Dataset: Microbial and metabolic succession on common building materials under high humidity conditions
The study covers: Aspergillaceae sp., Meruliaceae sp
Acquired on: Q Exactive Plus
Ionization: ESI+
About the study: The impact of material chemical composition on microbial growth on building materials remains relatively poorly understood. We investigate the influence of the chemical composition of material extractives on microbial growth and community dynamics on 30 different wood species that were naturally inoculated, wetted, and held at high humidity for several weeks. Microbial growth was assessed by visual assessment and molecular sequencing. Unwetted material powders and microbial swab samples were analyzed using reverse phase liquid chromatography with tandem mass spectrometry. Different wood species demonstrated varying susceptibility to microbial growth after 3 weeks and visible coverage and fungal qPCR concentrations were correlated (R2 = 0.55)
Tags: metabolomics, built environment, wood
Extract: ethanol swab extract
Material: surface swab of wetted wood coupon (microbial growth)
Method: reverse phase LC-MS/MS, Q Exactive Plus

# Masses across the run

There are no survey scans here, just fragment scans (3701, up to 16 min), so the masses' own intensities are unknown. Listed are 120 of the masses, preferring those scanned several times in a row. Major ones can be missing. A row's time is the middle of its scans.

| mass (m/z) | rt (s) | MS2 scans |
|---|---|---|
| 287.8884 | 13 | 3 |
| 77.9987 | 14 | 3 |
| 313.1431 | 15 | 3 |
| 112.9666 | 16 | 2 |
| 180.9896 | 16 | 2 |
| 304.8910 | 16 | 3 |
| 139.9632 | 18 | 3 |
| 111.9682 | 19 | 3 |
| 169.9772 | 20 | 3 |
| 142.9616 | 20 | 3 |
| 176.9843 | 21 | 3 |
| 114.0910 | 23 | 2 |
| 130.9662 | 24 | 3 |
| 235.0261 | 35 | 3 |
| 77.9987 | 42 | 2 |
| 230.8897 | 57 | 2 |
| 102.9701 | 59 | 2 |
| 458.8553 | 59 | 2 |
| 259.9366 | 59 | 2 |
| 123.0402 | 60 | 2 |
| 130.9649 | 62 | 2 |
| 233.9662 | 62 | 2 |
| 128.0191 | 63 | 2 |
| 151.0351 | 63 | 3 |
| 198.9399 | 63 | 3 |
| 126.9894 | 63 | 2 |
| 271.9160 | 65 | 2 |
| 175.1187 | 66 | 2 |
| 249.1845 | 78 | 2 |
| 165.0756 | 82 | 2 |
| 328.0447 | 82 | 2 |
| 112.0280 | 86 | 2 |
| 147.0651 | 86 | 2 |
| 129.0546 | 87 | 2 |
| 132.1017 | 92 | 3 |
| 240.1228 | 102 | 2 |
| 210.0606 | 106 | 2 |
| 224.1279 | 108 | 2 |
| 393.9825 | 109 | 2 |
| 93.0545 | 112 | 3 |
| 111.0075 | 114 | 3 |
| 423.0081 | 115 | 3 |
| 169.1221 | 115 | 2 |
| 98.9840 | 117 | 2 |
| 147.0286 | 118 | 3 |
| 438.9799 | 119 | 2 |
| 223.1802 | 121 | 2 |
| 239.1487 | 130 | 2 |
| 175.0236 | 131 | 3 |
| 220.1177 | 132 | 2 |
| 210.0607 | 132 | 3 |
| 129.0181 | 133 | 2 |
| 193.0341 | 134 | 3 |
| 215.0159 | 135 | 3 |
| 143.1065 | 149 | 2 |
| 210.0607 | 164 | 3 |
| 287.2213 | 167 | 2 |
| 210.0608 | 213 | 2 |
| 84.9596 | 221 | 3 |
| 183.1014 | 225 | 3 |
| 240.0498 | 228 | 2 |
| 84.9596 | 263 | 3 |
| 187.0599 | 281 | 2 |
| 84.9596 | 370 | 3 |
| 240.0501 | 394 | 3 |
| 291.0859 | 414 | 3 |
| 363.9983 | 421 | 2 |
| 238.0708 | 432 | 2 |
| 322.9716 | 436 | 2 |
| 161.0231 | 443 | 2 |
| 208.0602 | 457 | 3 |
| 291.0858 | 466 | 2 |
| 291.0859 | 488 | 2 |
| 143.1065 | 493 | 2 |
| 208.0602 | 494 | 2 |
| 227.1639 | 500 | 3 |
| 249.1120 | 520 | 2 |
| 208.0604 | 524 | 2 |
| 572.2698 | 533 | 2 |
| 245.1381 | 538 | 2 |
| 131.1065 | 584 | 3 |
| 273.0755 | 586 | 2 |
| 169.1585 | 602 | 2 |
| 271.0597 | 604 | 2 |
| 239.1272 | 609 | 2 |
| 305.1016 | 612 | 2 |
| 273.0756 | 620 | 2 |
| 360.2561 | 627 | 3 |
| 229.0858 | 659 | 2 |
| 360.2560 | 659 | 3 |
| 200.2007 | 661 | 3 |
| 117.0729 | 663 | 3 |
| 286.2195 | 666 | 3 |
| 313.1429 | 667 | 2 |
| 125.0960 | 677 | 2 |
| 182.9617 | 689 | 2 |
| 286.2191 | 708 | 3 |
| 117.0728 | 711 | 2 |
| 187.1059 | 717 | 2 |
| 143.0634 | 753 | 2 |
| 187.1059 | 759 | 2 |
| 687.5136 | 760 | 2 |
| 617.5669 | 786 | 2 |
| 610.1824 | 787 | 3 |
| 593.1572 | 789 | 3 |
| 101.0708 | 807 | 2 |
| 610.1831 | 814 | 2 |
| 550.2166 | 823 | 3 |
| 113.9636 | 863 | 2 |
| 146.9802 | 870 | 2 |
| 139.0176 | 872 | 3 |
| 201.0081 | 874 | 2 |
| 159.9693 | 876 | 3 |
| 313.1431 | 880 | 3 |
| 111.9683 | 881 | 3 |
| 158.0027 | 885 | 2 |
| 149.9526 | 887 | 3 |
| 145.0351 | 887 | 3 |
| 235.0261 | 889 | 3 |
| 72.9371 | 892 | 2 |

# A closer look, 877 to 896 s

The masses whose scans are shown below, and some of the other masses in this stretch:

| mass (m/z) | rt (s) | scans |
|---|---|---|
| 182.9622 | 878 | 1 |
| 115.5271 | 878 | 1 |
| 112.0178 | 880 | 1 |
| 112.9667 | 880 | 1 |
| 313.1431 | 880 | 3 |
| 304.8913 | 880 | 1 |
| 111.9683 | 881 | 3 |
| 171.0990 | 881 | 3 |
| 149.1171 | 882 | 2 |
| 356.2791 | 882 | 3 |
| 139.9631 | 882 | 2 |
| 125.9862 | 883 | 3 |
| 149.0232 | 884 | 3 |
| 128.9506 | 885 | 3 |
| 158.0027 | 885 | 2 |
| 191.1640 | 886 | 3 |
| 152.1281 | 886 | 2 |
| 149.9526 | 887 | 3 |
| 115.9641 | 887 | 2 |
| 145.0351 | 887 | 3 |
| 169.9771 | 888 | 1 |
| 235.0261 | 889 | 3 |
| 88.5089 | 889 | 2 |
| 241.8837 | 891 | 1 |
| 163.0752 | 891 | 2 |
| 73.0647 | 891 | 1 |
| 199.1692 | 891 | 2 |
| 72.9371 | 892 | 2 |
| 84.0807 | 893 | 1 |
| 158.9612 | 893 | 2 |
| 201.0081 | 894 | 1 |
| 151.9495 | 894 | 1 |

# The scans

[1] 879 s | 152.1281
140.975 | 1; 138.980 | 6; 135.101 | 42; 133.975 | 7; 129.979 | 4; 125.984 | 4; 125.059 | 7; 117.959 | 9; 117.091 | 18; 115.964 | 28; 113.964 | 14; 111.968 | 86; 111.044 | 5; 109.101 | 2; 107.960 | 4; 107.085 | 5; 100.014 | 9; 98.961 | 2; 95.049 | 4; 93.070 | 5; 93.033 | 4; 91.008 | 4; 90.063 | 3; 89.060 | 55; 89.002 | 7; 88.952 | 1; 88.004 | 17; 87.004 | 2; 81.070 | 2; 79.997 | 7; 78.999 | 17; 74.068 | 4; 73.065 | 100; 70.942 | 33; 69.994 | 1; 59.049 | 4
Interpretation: [M+NH4]+ of C6H14O3; best candidate, uncertain: 2-(2-Ethoxyethoxy)ethanol, CCOCCOCCO. Class: Organooxygen compounds.
Annotated peaks:
  m/z 135.101 C6H15O3+ (loss of NH3)
  m/z 117.091 C6H13O2+ (loss of H2O + NH3)
  m/z 89.060 C4H9O2+
  m/z 73.065 C4H9O+
Chance of each structure for C6H14O3 [M+NH4]+:
  2-(2-Ethoxyethoxy)ethanol, CCOCCOCCO 0.64
  none of these 0.36

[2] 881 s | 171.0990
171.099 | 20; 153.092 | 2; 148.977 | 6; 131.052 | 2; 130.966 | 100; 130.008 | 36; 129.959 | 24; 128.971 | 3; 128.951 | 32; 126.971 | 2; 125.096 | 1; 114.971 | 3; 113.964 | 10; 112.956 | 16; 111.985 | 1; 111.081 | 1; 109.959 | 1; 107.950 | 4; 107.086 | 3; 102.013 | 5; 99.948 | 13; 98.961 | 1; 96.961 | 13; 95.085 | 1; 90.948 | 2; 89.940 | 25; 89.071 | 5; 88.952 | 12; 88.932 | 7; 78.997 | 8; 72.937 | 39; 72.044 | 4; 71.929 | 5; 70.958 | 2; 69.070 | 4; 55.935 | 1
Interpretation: Ion formula C7H16NaO3+; adduct and structure open. Another ion of the same compound would help confirm this. Much of the strong signal is not assigned to this ion.

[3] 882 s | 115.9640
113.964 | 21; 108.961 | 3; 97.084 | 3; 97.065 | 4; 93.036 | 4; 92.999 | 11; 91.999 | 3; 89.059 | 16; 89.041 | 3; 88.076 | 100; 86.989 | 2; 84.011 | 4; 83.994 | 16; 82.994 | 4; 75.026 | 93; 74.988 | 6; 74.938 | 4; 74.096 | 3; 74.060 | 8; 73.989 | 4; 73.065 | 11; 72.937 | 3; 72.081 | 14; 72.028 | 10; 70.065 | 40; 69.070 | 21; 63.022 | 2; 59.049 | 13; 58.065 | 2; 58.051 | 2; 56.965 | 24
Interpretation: No confident formula. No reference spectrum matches.

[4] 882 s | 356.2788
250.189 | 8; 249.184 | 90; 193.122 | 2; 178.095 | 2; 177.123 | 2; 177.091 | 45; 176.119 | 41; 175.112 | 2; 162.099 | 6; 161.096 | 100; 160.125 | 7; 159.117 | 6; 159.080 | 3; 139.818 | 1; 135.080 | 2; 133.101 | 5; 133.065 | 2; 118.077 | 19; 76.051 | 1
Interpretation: [M+NH4]+ of C20H34O4; best candidate, uncertain: 1,4-bis(2-tert-butylperoxypropan-2-yl)benzene, CC(C)(C)OOC(C)(C)c1ccc(C(C)(C)OOC(C)(C)C)cc1.
Annotated peaks:
  m/z 177.091 C11H13O2+
  m/z 176.119 C12H16O+•
  m/z 161.096 C11H13O+
  m/z 159.117 C12H15+
  m/z 133.101 C10H13+
  m/z 118.077 C9H10+•
Chance of each structure for C20H34O4 [M+NH4]+:
  1,4-bis(2-tert-butylperoxypropan-2-yl)benzene, CC(C)(C)OOC(C)(C)c1ccc(C(C)(C)OOC(C)(C)C)cc1 0.57
  none of these 0.43

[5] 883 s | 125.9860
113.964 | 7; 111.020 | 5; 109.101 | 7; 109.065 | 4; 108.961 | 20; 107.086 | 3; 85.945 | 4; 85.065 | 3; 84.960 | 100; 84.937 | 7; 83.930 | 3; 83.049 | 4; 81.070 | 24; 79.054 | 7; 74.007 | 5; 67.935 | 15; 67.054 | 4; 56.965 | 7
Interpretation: Likely inorganic or metal-containing ion. This scan alone may not settle the call.

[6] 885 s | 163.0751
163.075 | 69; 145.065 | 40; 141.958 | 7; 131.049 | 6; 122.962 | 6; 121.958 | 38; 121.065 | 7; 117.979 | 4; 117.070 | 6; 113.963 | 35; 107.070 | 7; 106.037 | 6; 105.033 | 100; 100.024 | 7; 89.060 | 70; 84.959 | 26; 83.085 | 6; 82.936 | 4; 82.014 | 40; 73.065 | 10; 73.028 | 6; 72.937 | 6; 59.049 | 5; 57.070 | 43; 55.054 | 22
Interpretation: Ion formula C10H11O2+; adduct and structure open.

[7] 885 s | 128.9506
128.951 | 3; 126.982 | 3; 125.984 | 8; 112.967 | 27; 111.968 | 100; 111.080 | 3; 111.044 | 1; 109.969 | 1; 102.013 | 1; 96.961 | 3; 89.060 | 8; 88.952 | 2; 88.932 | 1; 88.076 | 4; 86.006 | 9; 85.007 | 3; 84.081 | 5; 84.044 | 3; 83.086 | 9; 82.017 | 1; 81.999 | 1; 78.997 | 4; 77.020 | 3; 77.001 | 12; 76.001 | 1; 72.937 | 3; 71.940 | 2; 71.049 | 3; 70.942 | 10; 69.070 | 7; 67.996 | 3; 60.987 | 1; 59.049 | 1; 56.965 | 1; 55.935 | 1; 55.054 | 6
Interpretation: Tentative composition C2H3Cl2O2+. The call may need more than this one scan. Much of the strong signal is not assigned to this ion.

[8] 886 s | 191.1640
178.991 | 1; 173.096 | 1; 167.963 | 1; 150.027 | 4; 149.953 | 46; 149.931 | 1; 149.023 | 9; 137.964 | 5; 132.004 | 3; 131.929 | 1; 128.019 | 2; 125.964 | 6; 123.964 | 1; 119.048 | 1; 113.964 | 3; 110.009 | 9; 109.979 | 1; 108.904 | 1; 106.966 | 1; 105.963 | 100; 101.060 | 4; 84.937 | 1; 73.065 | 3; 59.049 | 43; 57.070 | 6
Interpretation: Ion C10H23O3+, likely [M+H]+ of C10H22O3; structure open. Much of the strong signal is not assigned to this ion.

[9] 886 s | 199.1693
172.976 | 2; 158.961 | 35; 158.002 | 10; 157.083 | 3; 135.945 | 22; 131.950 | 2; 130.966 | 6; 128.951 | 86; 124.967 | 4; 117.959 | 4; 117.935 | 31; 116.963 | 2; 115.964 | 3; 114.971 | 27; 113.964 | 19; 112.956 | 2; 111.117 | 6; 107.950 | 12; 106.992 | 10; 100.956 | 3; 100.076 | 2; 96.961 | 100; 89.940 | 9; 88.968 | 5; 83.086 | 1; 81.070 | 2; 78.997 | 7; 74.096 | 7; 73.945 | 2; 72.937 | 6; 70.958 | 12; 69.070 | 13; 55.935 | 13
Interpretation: Tentative composition C12H23O2+. Much of the strong signal is not assigned to this ion.

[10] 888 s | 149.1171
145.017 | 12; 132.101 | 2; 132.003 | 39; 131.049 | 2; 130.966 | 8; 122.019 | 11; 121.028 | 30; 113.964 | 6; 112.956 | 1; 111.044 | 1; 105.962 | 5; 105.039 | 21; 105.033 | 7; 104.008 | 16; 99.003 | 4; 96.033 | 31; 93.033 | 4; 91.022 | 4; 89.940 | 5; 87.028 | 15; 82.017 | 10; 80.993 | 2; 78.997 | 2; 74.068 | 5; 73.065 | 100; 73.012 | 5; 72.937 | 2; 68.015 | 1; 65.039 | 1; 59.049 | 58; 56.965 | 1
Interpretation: Ion C7H17O3+, likely [M+H]+ of C7H16O3; structure open.

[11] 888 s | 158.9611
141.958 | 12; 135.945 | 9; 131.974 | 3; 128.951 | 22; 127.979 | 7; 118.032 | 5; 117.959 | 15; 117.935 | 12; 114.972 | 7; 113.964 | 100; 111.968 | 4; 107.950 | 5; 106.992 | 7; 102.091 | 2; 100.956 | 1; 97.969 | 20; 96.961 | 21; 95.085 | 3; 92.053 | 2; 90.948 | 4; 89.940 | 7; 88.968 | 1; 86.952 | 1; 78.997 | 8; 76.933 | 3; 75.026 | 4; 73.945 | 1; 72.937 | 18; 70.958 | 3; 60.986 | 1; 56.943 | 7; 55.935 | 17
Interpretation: Likely inorganic or metal-containing ion.

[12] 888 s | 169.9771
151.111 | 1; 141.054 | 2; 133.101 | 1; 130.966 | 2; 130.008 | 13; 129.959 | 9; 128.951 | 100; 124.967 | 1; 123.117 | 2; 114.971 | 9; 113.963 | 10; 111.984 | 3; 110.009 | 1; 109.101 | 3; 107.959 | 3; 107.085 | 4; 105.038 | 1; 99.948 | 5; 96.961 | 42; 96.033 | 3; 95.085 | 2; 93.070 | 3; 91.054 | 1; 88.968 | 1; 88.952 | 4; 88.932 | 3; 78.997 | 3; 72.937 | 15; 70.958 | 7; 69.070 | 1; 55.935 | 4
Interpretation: Likely iron adduct ion: FeC4H6N2O2+.

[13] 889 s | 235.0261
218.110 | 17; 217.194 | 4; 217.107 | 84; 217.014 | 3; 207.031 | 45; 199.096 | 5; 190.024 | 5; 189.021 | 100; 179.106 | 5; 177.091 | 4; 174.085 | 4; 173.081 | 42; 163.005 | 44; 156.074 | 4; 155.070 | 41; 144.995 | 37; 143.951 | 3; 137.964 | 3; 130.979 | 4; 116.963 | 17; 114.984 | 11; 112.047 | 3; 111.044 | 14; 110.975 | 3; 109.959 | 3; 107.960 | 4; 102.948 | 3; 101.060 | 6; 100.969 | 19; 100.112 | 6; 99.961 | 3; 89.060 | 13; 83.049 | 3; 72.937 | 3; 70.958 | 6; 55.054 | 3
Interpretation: Likely iron adduct ion: FeC7H15O5+. This scan alone may not settle the call.

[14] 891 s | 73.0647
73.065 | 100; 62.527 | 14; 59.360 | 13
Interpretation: Ion formula C4H9O+; adduct and structure open. This scan alone may not settle the call.

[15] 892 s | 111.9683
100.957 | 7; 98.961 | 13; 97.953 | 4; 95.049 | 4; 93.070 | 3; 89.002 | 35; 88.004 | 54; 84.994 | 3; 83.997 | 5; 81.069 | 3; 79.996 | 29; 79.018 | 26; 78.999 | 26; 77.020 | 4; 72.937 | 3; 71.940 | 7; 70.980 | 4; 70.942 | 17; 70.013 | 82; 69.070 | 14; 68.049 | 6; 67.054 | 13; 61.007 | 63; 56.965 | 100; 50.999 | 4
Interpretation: No confident formula. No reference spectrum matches.

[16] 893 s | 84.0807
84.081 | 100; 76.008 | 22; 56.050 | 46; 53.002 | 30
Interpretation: Ion C5H10N+, likely [M+H]+ of C5H9N; structure open.

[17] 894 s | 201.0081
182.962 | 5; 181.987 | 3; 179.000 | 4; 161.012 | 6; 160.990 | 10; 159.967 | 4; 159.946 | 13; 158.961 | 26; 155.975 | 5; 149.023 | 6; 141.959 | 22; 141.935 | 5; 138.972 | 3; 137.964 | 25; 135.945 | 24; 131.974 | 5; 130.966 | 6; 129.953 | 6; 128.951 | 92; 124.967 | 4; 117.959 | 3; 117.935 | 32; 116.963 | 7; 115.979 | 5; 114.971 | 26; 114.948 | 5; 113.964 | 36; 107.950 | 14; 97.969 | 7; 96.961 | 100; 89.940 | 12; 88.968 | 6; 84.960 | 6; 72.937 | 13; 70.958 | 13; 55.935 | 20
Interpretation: Likely inorganic or metal-containing ion.

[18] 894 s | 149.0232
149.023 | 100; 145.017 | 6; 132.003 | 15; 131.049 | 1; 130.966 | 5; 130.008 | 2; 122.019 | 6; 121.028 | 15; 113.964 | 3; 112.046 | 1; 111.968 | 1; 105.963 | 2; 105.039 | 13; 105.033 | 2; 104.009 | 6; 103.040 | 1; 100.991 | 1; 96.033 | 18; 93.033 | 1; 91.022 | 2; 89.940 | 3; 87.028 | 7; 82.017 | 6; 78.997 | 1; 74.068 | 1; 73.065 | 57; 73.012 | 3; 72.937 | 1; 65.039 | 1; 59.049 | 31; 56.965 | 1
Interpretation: Tentative composition C8H5O3+. Possibly formed in the source. Much of the strong signal is not assigned to this ion.

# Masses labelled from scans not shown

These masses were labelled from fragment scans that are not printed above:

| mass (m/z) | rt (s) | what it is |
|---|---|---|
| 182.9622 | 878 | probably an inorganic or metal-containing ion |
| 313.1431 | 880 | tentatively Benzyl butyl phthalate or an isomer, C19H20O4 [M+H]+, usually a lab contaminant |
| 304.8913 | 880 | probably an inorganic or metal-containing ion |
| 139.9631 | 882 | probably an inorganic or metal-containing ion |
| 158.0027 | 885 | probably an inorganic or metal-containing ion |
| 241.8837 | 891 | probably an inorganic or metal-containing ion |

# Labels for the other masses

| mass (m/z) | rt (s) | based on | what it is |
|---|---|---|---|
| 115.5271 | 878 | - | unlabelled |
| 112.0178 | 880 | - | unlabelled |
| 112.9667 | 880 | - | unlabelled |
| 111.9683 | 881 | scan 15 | unlabelled |
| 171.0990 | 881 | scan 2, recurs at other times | probably C7H16NaO3+ (the spectrum may be mixed) (perhaps background, or a peak's tail) |
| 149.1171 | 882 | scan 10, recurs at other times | probably C7H16O3 [M+H]+ (perhaps background, or a peak's tail) |
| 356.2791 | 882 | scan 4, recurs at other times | tentatively 1,4-bis(2-tert-butylperoxypropan-2-yl)benzene, C20H34O4 [M+NH4]+, usually a lab contaminant (perhaps background, or a peak's tail) |
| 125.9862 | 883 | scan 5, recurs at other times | probably an inorganic or metal-containing ion (perhaps background, or a peak's tail) |
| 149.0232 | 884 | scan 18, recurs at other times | tentatively C8H5O3+ (the spectrum may be mixed) (perhaps background, or a peak's tail) |
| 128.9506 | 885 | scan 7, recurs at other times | tentatively C2H3Cl2O2+ (the spectrum may be mixed) (perhaps background, or a peak's tail) |
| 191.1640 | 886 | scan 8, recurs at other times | probably C10H22O3 [M+H]+ (the spectrum may be mixed) (perhaps background, or a peak's tail) |
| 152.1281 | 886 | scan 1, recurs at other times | tentatively 2-(2-Ethoxyethoxy)ethanol, C6H14O3 [M+NH4]+, usually a lab contaminant (perhaps background, or a peak's tail) |
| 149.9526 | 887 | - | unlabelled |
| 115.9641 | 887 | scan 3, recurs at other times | unlabelled (perhaps background, or a peak's tail) |
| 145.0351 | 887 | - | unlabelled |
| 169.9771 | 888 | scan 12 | probably an iron adduct ion |
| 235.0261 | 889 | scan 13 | probably an iron adduct ion |
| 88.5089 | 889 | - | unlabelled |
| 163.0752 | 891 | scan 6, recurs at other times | probably C10H11O2+ (perhaps background, or a peak's tail) |
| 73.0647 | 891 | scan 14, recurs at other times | probably C4H9O+ (perhaps background, or a peak's tail) |
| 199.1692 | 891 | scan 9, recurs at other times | tentatively C12H23O2+ (the spectrum may be mixed) (perhaps background, or a peak's tail) |
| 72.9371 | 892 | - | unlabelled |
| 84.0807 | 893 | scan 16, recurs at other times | probably C5H9N [M+H]+ (perhaps background, or a peak's tail) |
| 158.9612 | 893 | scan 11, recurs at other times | probably an inorganic or metal-containing ion (perhaps background, or a peak's tail) |
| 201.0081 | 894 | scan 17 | probably an inorganic or metal-containing ion |
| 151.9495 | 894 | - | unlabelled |